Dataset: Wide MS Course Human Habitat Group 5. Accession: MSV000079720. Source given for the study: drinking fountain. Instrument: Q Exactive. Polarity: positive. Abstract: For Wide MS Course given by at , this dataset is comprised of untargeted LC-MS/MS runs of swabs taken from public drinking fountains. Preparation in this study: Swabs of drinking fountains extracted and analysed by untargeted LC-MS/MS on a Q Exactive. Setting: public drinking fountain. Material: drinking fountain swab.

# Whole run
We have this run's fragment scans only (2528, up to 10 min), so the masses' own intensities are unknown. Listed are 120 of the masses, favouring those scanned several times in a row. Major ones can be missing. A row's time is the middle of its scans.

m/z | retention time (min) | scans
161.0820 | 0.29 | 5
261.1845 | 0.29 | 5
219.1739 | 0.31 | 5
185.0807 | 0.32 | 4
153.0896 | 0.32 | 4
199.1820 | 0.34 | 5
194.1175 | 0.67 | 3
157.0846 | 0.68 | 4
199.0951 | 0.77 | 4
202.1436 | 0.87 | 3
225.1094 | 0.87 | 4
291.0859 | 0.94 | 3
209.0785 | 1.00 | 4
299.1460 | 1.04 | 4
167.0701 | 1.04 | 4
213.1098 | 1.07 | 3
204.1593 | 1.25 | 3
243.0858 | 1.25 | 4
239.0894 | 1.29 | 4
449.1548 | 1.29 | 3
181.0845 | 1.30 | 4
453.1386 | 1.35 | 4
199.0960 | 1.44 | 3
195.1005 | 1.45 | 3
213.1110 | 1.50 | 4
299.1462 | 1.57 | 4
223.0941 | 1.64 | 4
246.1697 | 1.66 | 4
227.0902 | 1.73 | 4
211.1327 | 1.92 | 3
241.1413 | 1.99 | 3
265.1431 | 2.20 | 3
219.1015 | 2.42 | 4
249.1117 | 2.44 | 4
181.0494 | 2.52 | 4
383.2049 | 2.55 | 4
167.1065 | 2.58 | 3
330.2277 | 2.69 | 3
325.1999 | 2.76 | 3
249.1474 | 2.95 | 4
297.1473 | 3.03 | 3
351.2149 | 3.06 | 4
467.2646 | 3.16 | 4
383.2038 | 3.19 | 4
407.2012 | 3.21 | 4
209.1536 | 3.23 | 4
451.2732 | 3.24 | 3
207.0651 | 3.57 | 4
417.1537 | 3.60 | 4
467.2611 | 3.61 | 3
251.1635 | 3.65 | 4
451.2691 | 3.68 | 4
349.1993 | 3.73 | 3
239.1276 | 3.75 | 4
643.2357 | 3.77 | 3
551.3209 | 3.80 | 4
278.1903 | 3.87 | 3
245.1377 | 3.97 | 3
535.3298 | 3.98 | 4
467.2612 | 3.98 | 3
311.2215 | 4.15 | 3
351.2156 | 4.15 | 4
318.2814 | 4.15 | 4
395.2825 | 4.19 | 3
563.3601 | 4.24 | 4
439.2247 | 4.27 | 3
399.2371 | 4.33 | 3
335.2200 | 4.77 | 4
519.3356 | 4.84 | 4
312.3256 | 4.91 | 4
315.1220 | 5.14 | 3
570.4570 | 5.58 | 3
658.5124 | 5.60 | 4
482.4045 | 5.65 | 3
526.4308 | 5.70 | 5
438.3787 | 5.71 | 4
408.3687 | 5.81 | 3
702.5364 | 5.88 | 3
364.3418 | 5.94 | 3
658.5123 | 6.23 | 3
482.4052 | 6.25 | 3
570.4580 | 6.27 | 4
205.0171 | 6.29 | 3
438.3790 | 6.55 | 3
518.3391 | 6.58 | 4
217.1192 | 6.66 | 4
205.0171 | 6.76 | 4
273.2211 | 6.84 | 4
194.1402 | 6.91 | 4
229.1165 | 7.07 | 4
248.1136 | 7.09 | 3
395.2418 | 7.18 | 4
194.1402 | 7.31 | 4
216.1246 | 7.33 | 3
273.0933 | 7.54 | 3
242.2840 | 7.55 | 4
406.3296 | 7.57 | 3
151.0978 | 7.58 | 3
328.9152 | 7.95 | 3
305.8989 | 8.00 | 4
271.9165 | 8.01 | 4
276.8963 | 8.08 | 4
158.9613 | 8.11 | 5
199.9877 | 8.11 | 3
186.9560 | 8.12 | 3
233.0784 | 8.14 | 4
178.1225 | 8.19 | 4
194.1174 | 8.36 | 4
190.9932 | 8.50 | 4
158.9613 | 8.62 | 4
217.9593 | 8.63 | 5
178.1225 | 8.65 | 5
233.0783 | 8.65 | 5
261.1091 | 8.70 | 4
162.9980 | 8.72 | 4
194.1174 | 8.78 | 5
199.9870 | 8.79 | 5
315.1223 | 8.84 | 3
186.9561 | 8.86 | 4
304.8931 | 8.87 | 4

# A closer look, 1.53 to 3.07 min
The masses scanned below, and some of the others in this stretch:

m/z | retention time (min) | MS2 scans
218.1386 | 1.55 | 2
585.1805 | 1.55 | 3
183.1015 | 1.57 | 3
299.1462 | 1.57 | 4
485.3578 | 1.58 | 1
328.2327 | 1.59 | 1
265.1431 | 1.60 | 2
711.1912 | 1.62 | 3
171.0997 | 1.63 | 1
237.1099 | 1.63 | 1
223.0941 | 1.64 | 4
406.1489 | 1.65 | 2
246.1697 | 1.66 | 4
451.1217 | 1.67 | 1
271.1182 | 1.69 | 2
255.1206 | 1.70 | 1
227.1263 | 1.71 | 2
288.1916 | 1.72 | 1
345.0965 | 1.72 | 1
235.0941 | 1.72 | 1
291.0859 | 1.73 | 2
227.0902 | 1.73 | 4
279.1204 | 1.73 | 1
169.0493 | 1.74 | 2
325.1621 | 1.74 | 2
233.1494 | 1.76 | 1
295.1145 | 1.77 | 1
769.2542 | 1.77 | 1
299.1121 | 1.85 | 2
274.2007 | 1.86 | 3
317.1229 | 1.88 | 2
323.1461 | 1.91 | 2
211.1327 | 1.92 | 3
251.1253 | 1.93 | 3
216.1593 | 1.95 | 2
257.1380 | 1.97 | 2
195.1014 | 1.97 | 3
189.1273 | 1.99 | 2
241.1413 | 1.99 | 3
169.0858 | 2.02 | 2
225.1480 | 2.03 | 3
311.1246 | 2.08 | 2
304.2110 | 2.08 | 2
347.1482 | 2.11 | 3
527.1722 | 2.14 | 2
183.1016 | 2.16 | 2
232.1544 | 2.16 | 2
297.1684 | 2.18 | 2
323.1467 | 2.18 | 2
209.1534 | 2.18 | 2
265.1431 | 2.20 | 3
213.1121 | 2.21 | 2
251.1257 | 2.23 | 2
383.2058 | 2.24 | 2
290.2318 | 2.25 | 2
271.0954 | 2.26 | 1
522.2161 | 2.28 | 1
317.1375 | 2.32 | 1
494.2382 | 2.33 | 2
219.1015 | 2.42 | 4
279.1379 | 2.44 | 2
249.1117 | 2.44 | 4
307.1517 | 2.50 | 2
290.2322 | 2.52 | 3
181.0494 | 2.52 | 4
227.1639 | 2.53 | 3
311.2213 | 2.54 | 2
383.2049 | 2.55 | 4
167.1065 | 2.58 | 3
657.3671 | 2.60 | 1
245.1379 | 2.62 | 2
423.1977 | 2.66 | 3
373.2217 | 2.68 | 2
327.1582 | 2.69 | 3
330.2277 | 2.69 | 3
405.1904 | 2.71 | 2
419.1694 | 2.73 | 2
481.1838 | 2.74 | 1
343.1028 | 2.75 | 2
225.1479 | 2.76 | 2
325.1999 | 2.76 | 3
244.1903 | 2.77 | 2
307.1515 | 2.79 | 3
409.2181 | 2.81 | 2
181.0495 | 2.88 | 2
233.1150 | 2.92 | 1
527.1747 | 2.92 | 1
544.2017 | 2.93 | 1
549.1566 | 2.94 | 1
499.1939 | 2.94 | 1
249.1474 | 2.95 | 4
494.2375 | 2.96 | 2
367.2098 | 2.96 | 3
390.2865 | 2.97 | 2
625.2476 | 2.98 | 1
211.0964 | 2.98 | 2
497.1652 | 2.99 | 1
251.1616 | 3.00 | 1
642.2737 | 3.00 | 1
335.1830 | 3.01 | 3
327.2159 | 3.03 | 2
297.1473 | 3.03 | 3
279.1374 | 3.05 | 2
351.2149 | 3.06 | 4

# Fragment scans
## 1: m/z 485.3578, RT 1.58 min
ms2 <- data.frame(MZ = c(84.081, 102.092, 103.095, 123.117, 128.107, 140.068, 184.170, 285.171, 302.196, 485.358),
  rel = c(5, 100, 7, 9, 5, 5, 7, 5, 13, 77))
[M+H]+ of C26H48N2O6, probably CC1(C)CC(OC(=O)CCC(=O)OC2CC(C)(C)N(CCO)C(C)(C)C2)CC(C)(C)N1CCO. Confidence 0.72. Class: Piperidines.
Fragment ions:
84.081 C5H10N+ tetrahydropyridinium (piperidine type)
102.092 C5H12NO+
123.117 C9H15+
128.107 C7H14NO+
184.170 C11H22NO+ (*C1CC(C)(C)N(CCO)C(C)(C)C1)
302.196 C15H28NO5+ (*OC(=O)CCC(=O)OC1CC(C)(C)N(CCO)C(C)(C)C1)
485.358 C26H49N2O6+ precursor
Structure candidates for C26H48N2O6 [M+H]+, most likely first:
CC1(C)CC(OC(=O)CCC(=O)OC2CC(C)(C)N(CCO)C(C)(C)C2)CC(C)(C)N1CCO 0.72
CCON1C(C)(C)CC(OC(=O)CCC(=O)OC2CC(C)(C)N(OCC)C(C)(C)C2)CC1(C)C 0.04
not listed 0.24

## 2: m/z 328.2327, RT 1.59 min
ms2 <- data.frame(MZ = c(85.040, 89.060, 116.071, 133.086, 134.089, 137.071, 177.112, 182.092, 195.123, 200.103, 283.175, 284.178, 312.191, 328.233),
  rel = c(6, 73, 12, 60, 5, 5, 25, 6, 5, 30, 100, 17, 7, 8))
Ion C14H34NO7+, likely [M+NH4]+ of C14H30O7; structure open. Confidence 0.81. Class: Organooxygen compounds. A better scan would help confirm this.
Fragment ions:
89.060 C4H9O2+
133.086 C6H13O3+
177.112 C8H17O4+
195.123 C8H19O5+
283.175 C12H27O7+ (loss of C2H7N)
328.233 C14H34NO7+ precursor
Structure candidates for C14H30O7 [M+NH4]+, most likely first:
CCOCCOCCOCCOCCOCCOCCO 0.31
CCC(O)COCCOCCOCCOCCOCCO 0.03
not listed 0.66

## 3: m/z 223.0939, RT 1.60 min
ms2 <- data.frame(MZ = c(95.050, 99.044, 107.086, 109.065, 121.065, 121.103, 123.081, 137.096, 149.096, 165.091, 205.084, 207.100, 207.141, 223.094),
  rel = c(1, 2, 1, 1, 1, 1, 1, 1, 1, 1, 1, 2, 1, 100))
Ion C10H16NaO4+, likely [M+Na]+ of C10H16O4; structure open. Confidence 0.74.
Fragment ions:
95.050 C6H7O+
99.044 C5H7O2+
107.086 C8H11+
109.065 C7H9O+
121.065 C8H9O+
137.096 C9H13O+ (loss of CH3NaO3)
149.096 C10H13O+
165.091 C10H13O2+
205.084 C10H14NaO3+ (loss of H2O)
223.094 C10H16NaO4+ precursor

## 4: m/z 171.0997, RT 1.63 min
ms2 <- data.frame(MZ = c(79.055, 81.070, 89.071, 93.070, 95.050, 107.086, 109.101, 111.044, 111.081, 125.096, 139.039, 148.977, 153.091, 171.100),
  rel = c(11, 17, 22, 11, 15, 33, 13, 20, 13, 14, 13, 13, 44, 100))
Small ions: 111.044 C6H7O2+, 95.050 C6H7O+.

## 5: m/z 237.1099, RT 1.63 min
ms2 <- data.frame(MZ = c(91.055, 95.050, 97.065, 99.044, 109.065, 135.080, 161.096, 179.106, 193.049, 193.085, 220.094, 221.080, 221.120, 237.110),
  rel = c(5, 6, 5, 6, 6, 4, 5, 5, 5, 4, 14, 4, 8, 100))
Tentative composition C11H18NaO4+. This spectrum alone may not be enough to confirm it. Confidence 0.62.
Fragment ions:
91.055 C7H7+
95.050 C6H7O+
97.065 C6H9O+
99.044 C5H7O2+
109.065 C7H9O+
161.096 C11H13O+
179.106 C11H15O2+
237.110 C11H18NaO4+ precursor

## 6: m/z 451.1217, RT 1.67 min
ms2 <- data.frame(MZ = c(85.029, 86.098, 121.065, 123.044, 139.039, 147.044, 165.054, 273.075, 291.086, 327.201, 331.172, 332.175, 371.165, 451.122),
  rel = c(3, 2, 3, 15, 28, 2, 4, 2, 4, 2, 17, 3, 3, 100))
Neutral losses: SO3 to 371.165. Small ions: 139.039 C7H7O3+, 123.044 C7H7O2+, 121.065 C8H9O+, 85.029 C4H5O2+.

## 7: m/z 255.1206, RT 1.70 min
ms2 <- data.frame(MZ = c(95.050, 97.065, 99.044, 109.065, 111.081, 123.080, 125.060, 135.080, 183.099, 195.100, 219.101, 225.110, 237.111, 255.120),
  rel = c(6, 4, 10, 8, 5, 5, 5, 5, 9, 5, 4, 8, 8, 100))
Tentative composition C11H20NaO5+. This spectrum alone may not be enough to confirm it. Confidence 0.52.
Fragment ions:
95.050 C6H7O+
97.065 C6H9O+
99.044 C5H7O2+
109.065 C7H9O+
111.081 C7H11O+
125.060 C7H9O2+
183.099 C8H16NaO3+ (loss of C3H4O2)
225.110 C10H18NaO4+ (loss of CH2O)
237.111 C11H18NaO4+ (loss of H2O)
255.120 C11H20NaO5+ precursor

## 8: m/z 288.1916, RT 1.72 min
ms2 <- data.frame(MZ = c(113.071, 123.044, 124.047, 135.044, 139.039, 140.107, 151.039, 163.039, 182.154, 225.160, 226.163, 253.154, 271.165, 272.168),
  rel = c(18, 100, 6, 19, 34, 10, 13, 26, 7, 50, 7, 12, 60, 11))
Ion C13H26N3O4+, likely [M+H]+ of C13H25N3O4; structure open. Confidence 0.87. Class: Carboxylic acids and derivatives.
Fragment ions:
113.071 C5H9N2O+
123.044 C7H7O2+
135.044 C8H7O2+
139.039 C7H7O3+
140.107 C8H14NO+
151.039 C8H7O3+
182.154 C11H20NO+
225.160 C12H21N2O2+ (loss of CH5NO2)
253.154 C13H21N2O3+ (loss of H2O + NH3)
271.165 C13H23N2O4+ (loss of NH3)
Structure candidates for C13H25N3O4 [M+H]+, most likely first:
Citrulline-C7:0, CCCCCCC(=O)NC(CCCNC(N)=O)C(=O)O (in silico) 0.10
not listed 0.90

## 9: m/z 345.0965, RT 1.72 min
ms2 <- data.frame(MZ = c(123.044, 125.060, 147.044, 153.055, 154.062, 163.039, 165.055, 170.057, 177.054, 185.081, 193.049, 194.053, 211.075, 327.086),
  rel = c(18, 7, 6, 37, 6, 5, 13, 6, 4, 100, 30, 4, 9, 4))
Ion C18H17O7+, likely [M+H]+ of C18H16O7; structure open.

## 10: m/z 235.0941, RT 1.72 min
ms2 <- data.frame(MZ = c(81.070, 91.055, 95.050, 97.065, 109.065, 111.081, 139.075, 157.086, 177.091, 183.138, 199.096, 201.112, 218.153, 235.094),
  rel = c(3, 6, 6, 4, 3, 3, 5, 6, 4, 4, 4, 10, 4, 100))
Ion C11H16NaO4+, likely [M+Na]+ of C11H16O4; structure open. Confidence 0.84.
Fragment ions:
81.070 C6H9+
91.055 C7H7+
95.050 C6H7O+
97.065 C6H9O+
109.065 C7H9O+
111.081 C7H11O+
139.075 C8H11O2+ (loss of C3H5NaO2)
157.086 C8H13O3+ (loss of C3H3NaO)
177.091 C11H13O2+
199.096 C10H15O4+ (loss of CHNa)
235.094 C11H16NaO4+ precursor

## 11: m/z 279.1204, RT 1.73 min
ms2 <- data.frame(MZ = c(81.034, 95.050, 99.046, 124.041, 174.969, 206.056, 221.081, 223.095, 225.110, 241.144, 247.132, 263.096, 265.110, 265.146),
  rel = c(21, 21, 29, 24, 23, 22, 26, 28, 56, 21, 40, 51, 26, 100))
Composition C13H20NaO5+; not identified further. Another ion of the same compound would help confirm this.

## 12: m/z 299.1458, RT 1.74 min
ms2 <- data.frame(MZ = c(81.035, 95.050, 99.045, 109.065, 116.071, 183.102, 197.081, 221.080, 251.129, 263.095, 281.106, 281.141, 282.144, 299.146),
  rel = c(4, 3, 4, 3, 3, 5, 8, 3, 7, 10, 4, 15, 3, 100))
Tentative composition C13H24NaO6+. A better scan would help confirm this.

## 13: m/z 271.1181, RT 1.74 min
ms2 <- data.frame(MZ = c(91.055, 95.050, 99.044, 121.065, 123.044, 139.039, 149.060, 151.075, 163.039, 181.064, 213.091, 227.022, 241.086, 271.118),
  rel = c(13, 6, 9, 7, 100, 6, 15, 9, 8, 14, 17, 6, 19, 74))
Neutral losses: C6H12O6 to 91.055. Small ions: 139.039 C7H7O3+, 123.044 C7H7O2+, 121.065 C8H9O+, 99.044 C5H7O2+, 95.050 C6H7O+, 91.055 C7H7+. Formula candidates: C14H15N4O2+ 0.27; C13H19O6+ 0.18.

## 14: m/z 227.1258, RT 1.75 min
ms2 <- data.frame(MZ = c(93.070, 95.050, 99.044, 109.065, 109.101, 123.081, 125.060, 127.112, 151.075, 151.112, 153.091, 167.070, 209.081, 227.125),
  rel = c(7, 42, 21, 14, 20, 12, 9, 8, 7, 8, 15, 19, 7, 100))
Small ions: 151.112 C10H15O+, 127.112 C8H15O+.

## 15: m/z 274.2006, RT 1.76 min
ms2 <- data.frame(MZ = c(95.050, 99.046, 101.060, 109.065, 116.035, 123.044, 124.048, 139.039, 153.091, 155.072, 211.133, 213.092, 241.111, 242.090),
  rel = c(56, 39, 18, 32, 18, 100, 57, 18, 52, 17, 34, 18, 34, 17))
Tentative composition C14H28NO4+. A better scan would help confirm this. Much of the strong signal is not assigned to this ion.

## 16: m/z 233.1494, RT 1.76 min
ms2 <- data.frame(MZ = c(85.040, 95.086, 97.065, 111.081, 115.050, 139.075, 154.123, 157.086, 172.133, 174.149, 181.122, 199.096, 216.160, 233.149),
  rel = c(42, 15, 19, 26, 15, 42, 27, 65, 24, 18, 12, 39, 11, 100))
Ion C10H21N2O4+, likely [M+H]+ of C10H20N2O4; structure open. Confidence 0.72.
Fragment ions:
85.040 C3H5N2O+
95.086 C7H11+
97.065 C6H9O+
111.081 C7H11O+
115.050 C4H7N2O2+
139.075 C8H11O2+
154.123 C9H16NO+ (loss of CH5NO3)
157.086 C8H13O3+ (loss of C2H8N2O)
172.133 C9H18NO2+ (loss of CH3NO2)
174.149 C9H20NO2+ (loss of CHNO2)
233.149 C10H21N2O4+ precursor

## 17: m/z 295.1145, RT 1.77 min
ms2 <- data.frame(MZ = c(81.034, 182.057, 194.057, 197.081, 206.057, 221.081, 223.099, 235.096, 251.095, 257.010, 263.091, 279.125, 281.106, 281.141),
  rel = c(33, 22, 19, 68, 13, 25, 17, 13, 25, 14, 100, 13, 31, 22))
Small ions: 81.034 C5H5O+.

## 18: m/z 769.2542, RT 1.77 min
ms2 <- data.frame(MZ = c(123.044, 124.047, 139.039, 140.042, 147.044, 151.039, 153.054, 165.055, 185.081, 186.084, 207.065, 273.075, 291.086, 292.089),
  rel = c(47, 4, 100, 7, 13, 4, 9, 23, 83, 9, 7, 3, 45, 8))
Tentative composition C35H45O19+. Confidence 0.67.
Fragment ions:
123.044 C7H7O2+
139.039 C7H7O3+
147.044 C9H7O2+
153.054 C8H9O3+
165.055 C9H9O3+
185.081 C9H13O4+
207.065 C11H11O4+
291.086 C15H15O6+

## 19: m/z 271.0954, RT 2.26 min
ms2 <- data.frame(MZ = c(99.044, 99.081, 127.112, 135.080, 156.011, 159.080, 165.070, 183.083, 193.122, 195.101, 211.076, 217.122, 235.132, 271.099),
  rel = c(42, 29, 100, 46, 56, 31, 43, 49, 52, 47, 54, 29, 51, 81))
Neutral losses: C2H4O2 to 211.076. Small ions: 127.112 C8H15O+, 99.081 C6H11O+, 99.044 C5H7O2+.

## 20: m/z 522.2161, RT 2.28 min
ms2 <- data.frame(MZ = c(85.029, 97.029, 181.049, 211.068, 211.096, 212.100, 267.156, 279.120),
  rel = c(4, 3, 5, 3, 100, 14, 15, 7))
Tentative composition C22H36NO13+. Confidence 0.53.
Fragment ions:
85.029 C4H5O2+
181.049 C9H9O4+
211.096 C11H15O4+

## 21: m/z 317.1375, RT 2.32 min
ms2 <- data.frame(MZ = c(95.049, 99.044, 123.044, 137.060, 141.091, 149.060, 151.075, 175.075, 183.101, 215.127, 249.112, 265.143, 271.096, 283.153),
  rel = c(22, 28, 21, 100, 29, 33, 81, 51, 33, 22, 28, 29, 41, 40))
Neutral losses: C2H6O to 271.096. Small ions: 141.091 C8H13O2+, 123.044 C7H7O2+, 99.044 C5H7O2+, 95.049 C6H7O+.

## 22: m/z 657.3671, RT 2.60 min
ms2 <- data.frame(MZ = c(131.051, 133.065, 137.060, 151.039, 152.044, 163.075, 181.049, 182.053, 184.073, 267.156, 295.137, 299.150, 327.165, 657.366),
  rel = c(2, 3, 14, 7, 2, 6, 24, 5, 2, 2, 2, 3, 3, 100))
[M+Na]+ of C28H58O15, probably HO-PEG14-OH, OCCOCCOCCOCCOCCOCCOCCOCCOCCOCCOCCOCCOCCOCCO. Confidence 0.75. Class: Organooxygen compounds. Another ion of the same compound would help confirm this.
Fragment ions:
133.065 C9H9O+
137.060 C8H9O2+
151.039 C8H7O3+
163.075 C10H11O2+
181.049 C9H9O4+
299.150 C15H23O6+
327.165 C13H27O9+
657.366 C28H58NaO15+ precursor

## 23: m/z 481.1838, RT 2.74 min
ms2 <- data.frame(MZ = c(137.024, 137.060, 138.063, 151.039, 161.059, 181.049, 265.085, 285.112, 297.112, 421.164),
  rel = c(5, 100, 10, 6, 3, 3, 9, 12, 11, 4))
Ion C27H29O8+, likely [M+H]+ of C27H28O8; structure open. Confidence 0.77.
Fragment ions:
137.024 C7H5O3+
137.060 C8H9O2+
151.039 C8H7O3+
265.085 C17H13O3+
285.112 C17H17O4+
297.112 C18H17O4+
421.164 C25H25O6+ (loss of C2H4O2)

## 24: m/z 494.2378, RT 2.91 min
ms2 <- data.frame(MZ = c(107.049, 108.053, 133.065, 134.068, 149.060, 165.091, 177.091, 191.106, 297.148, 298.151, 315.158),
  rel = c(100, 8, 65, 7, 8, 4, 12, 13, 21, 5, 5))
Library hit: 1,7-bis(4-hydroxyphenyl)-5-[(2R,3R,4S,5S,6R)-3,4,5-trihydroxy-6-(hydroxymethyl)oxan-2-yl]oxyheptan-3-one; C25H32O9; [M+NH4]+; O=C(CCc1ccc(O)cc1)CC(CCc1ccc(O)cc1)OC1OC(CO)C(O)C(O)C1O. Stereochemistry is not determined. Belongs to Phenylpropanoids and polyketides / Diarylheptanoids.
Fragment ions:
107.049 C7H7O+
133.065 C9H9O+
149.060 C9H9O2+
165.091 C10H13O2+
177.091 C11H13O2+
191.106 C12H15O2+
297.148 C19H21O3+
315.158 C19H23O4+

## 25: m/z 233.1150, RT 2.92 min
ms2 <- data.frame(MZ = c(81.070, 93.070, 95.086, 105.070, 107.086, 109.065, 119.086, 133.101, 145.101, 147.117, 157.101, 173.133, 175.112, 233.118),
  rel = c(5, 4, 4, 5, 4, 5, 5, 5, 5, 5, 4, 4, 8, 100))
Small ions: 147.117 C11H15+, 145.101 C11H13+, 133.101 C10H13+, 119.086 C9H11+, 109.065 C7H9O+, 107.086 C8H11+, 105.070 C8H9+, 95.086 C7H11+, 93.070 C7H9+, 81.070 C6H9+.

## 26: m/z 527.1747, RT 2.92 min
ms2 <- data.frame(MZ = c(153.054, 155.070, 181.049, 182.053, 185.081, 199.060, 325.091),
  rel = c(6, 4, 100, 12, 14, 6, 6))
[M+H]+ of C24H30O13; a weak lead is COc1cc(C(=O)OCC2OC(Oc3cc(OC)c(OC)c(OC)c3)C(O)C(O)C2O)cc(OC)c1O or something close to it. Confidence 0.53. Class: Tannins.
Fragment ions:
153.054 C8H9O3+
181.049 C9H9O4+
185.081 C9H13O4+
199.060 C9H11O5+
325.091 C15H17O8+
Structure candidates for C24H30O13 [M+H]+, most likely first:
COc1cc(C(=O)OCC2OC(Oc3cc(OC)c(OC)c(OC)c3)C(O)C(O)C2O)cc(OC)c1O 0.12
COc1cc(OC)c(OC2OC(COC(=O)c3cc(OC)c(O)c(OC)c3)C(O)C(O)C2O)c(OC)c1 (in silico) 0.04
not listed 0.84

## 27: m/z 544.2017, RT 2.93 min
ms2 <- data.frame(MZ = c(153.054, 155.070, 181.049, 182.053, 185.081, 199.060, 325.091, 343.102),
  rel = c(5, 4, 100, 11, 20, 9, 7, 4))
Appears at about the same time as scan 26, and the two masses fit one molecule, C24H30O13, as [M+H]+ there and [M+NH4]+ here. [M+NH4]+ of C24H30O13; a weak lead is COc1cc(C(=O)OCC2OC(Oc3cc(OC)c(OC)c(OC)c3)C(O)C(O)C2O)cc(OC)c1O or something close to it. Confidence 0.53. Class: Tannins.
Fragment ions:
153.054 C8H9O3+
155.070 C8H11O3+
181.049 C9H9O4+
185.081 C9H13O4+
199.060 C9H11O5+
325.091 C15H17O8+
343.102 C15H19O9+
Structure candidates for C24H30O13 [M+NH4]+, most likely first:
COc1cc(C(=O)OCC2OC(Oc3cc(OC)c(OC)c(OC)c3)C(O)C(O)C2O)cc(OC)c1O 0.38
not listed 0.62

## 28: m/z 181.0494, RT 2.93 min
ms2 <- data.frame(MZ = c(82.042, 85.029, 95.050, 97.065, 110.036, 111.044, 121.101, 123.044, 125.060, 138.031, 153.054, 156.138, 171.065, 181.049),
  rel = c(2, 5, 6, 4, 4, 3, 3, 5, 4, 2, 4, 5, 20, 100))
Composition C9H9O4+; not identified further. Possibly formed in the source. Confidence 1.00.
Fragment ions:
85.029 C4H5O2+ (loss of C5H4O2)
95.050 C6H7O+ (loss of C3H2O3)
97.065 C6H9O+ (loss of C3O3)
110.036 C6H6O2+•
111.044 C6H7O2+ (loss of C3H2O2)
123.044 C7H7O2+ (loss of C2H2O2)
125.060 C7H9O2+ (loss of C2O2)
138.031 C7H6O3+•
153.054 C8H9O3+ (loss of CO)
181.049 C9H9O4+ precursor

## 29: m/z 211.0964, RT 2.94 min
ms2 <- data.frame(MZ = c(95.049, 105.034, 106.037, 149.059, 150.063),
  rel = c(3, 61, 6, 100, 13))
[M+H]+ of C11H14O4, probably 2-(2-Hydroxyethoxy)ethyl benzoate, O=C(OCCOCCO)c1ccccc1. Confidence 0.76. Class: Benzene and substituted derivatives.
Fragment ions:
105.034 C7H5O+ benzoyl
149.059 C9H9O2+ (*CCOC(=O)c1ccccc1)
Structure candidates for C11H14O4 [M+H]+, most likely first:
2-(2-Hydroxyethoxy)ethyl benzoate, O=C(OCCOCCO)c1ccccc1 0.76
not listed 0.24

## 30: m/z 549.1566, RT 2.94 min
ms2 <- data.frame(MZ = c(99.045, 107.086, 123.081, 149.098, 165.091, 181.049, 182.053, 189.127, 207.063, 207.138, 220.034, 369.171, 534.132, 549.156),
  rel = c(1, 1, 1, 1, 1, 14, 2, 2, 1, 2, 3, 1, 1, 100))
Elutes with scan 26, and together they fit one molecule, C24H30O13, as [M+H]+ there and [M+Na]+ here. [M+Na]+ of C24H30O13; a weak lead is COc1cc(C(=O)OCC2OC(Oc3cc(OC)c(OC)c(OC)c3)C(O)C(O)C2O)cc(OC)c1O or something close to it. Confidence 0.52. Class: Tannins.
Fragment ions:
99.045 C5H7O2+
107.086 C8H11+
165.091 C10H13O2+
181.049 C9H9O4+
189.127 C13H17O+
207.063 C9H12NaO4+
207.138 C13H19O2+
220.034 C9H9NaO5+•
369.171 C22H25O5+
549.156 C24H30NaO13+ precursor
Structure candidates for C24H30O13 [M+Na]+, most likely first:
COc1cc(C(=O)OCC2OC(Oc3cc(OC)c(OC)c(OC)c3)C(O)C(O)C2O)cc(OC)c1O 0.19
COc1cc(OC)c(OC2OC(COC(=O)c3cc(OC)c(O)c(OC)c3)C(O)C(O)C2O)c(OC)c1 (in silico) 0.03
not listed 0.78

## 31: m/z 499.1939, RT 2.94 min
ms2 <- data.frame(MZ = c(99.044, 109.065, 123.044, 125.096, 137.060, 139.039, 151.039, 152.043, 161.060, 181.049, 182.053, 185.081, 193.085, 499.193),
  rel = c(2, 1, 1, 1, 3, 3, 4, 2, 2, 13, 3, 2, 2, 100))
Comes out with scan 24, and the two masses fit one molecule, C25H32O9, as [M+NH4]+ there and [M+Na]+ here. From this scan alone: [M+Na]+ of C25H32O9; a weak lead is O=C(CCc1ccc(O)cc1)CC(CCc1ccc(O)cc1)OC1OC(CO)C(O)C(O)C1O or something close to it. Confidence 0.68. Class: Diarylheptanoids. Another ion of the same compound would help confirm this.
Fragment ions:
99.044 C5H7O2+
109.065 C7H9O+
123.044 C7H7O2+
137.060 C8H9O2+
139.039 C7H7O3+
151.039 C8H7O3+
161.060 C10H9O2+
181.049 C9H9O4+
185.081 C9H13O4+
193.085 C11H13O3+
499.193 C25H32NaO9+ precursor

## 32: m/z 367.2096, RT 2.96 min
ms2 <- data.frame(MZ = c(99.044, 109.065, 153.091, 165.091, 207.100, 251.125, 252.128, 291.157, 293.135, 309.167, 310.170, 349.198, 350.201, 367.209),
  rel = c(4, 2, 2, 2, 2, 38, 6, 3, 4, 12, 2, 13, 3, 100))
Reads as magnesium adduct ion (MgC16H36O5Cl+). Confidence 0.67.

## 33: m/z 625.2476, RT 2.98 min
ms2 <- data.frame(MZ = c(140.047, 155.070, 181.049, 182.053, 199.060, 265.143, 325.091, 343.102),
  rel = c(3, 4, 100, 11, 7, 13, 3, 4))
[M+H]+ of C30H40O14; a weak lead is COc1cc(C(=O)OCC2OC(OC3CC4(C)COC(C)(C3)C4(O)C=CC(C)=CC(=O)O)C(O)C(O)C2O)cc(OC)c1O or something close to it. Confidence 0.64. Class: Tannins.
Fragment ions:
155.070 C8H11O3+
181.049 C9H9O4+
199.060 C9H11O5+
265.143 C15H21O4+
343.102 C15H19O9+

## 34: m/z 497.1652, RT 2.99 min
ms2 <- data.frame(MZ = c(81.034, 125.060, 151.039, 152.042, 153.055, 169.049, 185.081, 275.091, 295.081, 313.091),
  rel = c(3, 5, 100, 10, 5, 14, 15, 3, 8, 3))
[M+H]+ of C23H28O12; a weak lead is COc1cc(C(=O)OCC2OC(Oc3cc(OC)c(OC)c(OC)c3)C(O)C(O)C2O)ccc1O or something close to it. Confidence 0.53. Class: Tannins.
Fragment ions:
125.060 C7H9O2+
151.039 C8H7O3+
153.055 C8H9O3+
169.049 C8H9O4+
185.081 C9H13O4+
295.081 C14H15O7+

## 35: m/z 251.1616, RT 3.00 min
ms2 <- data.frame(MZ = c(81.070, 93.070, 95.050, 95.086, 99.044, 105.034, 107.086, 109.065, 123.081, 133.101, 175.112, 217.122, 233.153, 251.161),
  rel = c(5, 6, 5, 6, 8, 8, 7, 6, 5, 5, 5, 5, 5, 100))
Tentative composition C13H24NaO3+. Confidence 0.58.
Fragment ions:
81.070 C6H9+
93.070 C7H9+
95.050 C6H7O+
95.086 C7H11+
99.044 C5H7O2+
107.086 C8H11+
109.065 C7H9O+
133.101 C10H13+
251.161 C13H24NaO3+ precursor

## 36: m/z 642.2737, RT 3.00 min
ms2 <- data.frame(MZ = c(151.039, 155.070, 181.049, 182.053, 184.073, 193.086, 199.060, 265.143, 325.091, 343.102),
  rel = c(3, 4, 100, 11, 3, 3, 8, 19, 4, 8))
Appears at about the same time as scan 33, and the two masses fit one molecule, C30H40O14, as [M+H]+ there and [M+NH4]+ here. [M+NH4]+ of C30H40O14; a weak lead is COc1cc(C(=O)OCC2OC(OC3CC4(C)COC(C)(C3)C4(O)C=CC(C)=CC(=O)O)C(O)C(O)C2O)cc(OC)c1O or something close to it. Confidence 0.57.
Fragment ions:
181.049 C9H9O4+
199.060 C9H11O5+
265.143 C15H21O4+
325.091 C15H17O8+
343.102 C15H19O9+

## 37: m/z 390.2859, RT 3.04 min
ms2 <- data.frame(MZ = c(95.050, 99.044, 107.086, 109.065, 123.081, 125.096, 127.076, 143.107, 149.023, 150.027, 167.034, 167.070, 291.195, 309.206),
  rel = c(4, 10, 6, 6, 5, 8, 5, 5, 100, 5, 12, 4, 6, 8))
Small ions: 127.076 C7H11O2+, 109.065 C7H9O+, 107.086 C8H11+, 99.044 C5H7O2+.

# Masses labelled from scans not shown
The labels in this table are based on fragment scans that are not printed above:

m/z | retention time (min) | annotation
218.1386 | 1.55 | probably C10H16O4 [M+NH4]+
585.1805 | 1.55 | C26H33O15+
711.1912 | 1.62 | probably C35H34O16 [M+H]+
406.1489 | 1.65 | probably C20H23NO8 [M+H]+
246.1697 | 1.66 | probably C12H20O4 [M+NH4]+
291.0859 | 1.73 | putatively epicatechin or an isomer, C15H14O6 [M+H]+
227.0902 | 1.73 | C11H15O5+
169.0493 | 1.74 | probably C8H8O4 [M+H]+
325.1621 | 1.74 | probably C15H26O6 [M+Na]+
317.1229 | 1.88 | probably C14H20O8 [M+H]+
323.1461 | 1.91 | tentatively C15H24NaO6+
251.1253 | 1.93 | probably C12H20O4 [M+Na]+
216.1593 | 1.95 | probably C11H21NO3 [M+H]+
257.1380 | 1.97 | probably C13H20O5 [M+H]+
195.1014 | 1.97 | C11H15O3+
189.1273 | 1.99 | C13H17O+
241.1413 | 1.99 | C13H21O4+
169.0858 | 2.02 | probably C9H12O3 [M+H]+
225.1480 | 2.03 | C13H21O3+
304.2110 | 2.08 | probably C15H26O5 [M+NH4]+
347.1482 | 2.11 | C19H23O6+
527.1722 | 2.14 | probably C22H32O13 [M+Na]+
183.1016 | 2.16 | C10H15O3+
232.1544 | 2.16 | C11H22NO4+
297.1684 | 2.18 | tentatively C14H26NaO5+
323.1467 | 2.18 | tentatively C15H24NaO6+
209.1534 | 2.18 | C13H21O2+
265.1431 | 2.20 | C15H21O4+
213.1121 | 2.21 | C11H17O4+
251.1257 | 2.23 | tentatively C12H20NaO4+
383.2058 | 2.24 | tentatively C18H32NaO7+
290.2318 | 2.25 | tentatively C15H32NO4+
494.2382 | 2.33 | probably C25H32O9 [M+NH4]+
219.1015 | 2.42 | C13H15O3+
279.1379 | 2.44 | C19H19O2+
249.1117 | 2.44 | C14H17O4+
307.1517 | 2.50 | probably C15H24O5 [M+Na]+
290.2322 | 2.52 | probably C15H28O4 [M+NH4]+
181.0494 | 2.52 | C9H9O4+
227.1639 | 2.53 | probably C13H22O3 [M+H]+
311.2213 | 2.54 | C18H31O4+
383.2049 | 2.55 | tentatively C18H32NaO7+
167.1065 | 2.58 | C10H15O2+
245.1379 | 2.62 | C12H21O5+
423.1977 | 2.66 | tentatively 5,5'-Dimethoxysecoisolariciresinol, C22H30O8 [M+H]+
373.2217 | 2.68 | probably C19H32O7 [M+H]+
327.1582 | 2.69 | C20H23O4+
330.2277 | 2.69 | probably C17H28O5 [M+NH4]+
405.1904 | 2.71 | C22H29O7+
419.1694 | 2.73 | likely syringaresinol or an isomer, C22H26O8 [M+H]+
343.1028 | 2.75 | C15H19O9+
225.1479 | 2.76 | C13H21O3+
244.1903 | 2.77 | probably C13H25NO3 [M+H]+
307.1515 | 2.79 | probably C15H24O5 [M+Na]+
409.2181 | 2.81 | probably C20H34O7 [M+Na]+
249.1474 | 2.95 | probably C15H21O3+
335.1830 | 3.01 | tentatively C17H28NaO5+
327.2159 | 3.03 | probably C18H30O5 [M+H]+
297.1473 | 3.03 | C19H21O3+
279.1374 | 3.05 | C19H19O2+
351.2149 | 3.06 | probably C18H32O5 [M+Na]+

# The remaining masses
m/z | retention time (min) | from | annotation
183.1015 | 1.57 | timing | probably [M+H-H2O]+ of the molecule that gives 223.0941 (C10H16O4)
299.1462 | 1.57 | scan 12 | tentatively C13H24NaO6+
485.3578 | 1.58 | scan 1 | likely CC1(C)CC(OC(=O)CCC(=O)OC2CC(C)(C)N(CCO)C(C)(C)C2)CC(C)(C)N1CCO, C26H48N2O6 [M+H]+, usually a lab contaminant
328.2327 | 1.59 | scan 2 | probably C14H30O7 [M+NH4]+
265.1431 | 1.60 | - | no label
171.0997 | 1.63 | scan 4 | no label
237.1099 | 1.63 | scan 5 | tentatively C11H18NaO4+
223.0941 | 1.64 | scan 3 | probably C10H16O4 [M+Na]+
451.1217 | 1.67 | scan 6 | no label
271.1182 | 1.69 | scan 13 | no label
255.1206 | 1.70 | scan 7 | tentatively C11H20NaO5+
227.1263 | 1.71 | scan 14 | no label
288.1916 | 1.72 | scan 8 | probably C13H25N3O4 [M+H]+
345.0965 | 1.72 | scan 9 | probably C18H16O7 [M+H]+
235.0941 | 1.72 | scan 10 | probably C11H16O4 [M+Na]+
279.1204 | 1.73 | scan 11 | probably C13H20NaO5+
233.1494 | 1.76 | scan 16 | probably C10H20N2O4 [M+H]+
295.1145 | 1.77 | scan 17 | no label
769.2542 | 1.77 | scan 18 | tentatively C35H45O19+
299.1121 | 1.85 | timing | probably [M+H-H2O]+ of the molecule that gives 317.1229 (C14H20O8)
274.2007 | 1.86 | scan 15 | tentatively C14H28NO4+ (the spectrum may be mixed)
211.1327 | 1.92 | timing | probably [M+H-H2O]+ of the molecule that gives 251.1253 (C12H20O4)
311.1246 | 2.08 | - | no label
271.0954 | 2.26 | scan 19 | no label
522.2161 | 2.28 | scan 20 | tentatively C22H36NO13+
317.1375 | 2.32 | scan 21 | no label
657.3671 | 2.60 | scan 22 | likely HO-PEG14-OH, C28H58O15 [M+Na]+, usually a lab contaminant
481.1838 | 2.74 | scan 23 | probably C27H28O8 [M+H]+
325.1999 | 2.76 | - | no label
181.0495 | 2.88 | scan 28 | C9H9O4+
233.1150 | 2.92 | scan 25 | no label
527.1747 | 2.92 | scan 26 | tentatively COc1cc(C(=O)OCC2OC(Oc3cc(OC)c(OC)c(OC)c3)C(O)C(O)C2O)cc(OC)c1O or an isomer, C24H30O13 [M+H]+
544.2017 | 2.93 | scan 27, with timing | probably [M+NH4]+ of the molecule that gives 527.1747 (C24H30O13)
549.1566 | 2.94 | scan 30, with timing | probably [M+Na]+ of the molecule that gives 527.1747 (C24H30O13)
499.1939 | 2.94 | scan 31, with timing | tentatively O=C(CCc1ccc(O)cc1)CC(CCc1ccc(O)cc1)OC1OC(CO)C(O)C(O)C1O or an isomer, C25H32O9 [M+Na]+, though it may just be [M+Na]+ of the molecule that gives 494.2375 (C25H32O9)
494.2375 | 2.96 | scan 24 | putatively 1,7-bis(4-hydroxyphenyl)-5-[(2R,3R,4S,5S,6R)-3,4,5-trihydroxy-6-(hydroxymethyl)oxan-2-yl]oxyheptan-3-one or an isomer, C25H32O9 [M+NH4]+
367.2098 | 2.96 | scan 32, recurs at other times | probably a magnesium adduct ion (perhaps background, or a peak's tail)
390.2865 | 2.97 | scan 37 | no label
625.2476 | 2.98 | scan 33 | tentatively COc1cc(C(=O)OCC2OC(OC3CC4(C)COC(C)(C3)C4(O)C=CC(C)=CC(=O)O)C(O)C(O)C2O)cc(OC)c1O or an isomer, C30H40O14 [M+H]+
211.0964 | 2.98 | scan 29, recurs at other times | likely 2-(2-Hydroxyethoxy)ethyl benzoate, C11H14O4 [M+H]+, usually a lab contaminant (perhaps background, or a peak's tail)
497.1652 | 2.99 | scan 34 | tentatively COc1cc(C(=O)OCC2OC(Oc3cc(OC)c(OC)c(OC)c3)C(O)C(O)C2O)ccc1O or an isomer, C23H28O12 [M+H]+
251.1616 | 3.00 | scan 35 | tentatively C13H24NaO3+
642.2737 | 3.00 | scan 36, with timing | probably [M+NH4]+ of the molecule that gives 625.2476 (C30H40O14)

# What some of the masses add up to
- At 1.64 min, 2 masses probably come from one molecule, C10H16O4: 223.0941 [M+Na]+ and 183.1015 [M+H-H2O]+.
- At 1.88 min, 2 masses probably come from one molecule, C14H20O8: 317.1229 [M+H]+ and 299.1121 [M+H-H2O]+.
- At 1.93 min, 2 masses probably come from one molecule, C12H20O4: 251.1253 [M+Na]+ and 211.1327 [M+H-H2O]+.
- At 2.92 min, 3 masses probably come from one molecule, tentatively COc1cc(C(=O)OCC2OC(Oc3cc(OC)c(OC)c(OC)c3)C(O)C(O)C2O)cc(OC)c1O or an isomer (C24H30O13): 527.1747 [M+H]+, 549.1566 [M+Na]+ and 544.2017 [M+NH4]+.
- At 2.98 min, 2 masses probably come from one molecule, tentatively COc1cc(C(=O)OCC2OC(OC3CC4(C)COC(C)(C3)C4(O)C=CC(C)=CC(=O)O)C(O)C(O)C2O)cc(OC)c1O or an isomer (C30H40O14): 625.2476 [M+H]+ and 642.2737 [M+NH4]+.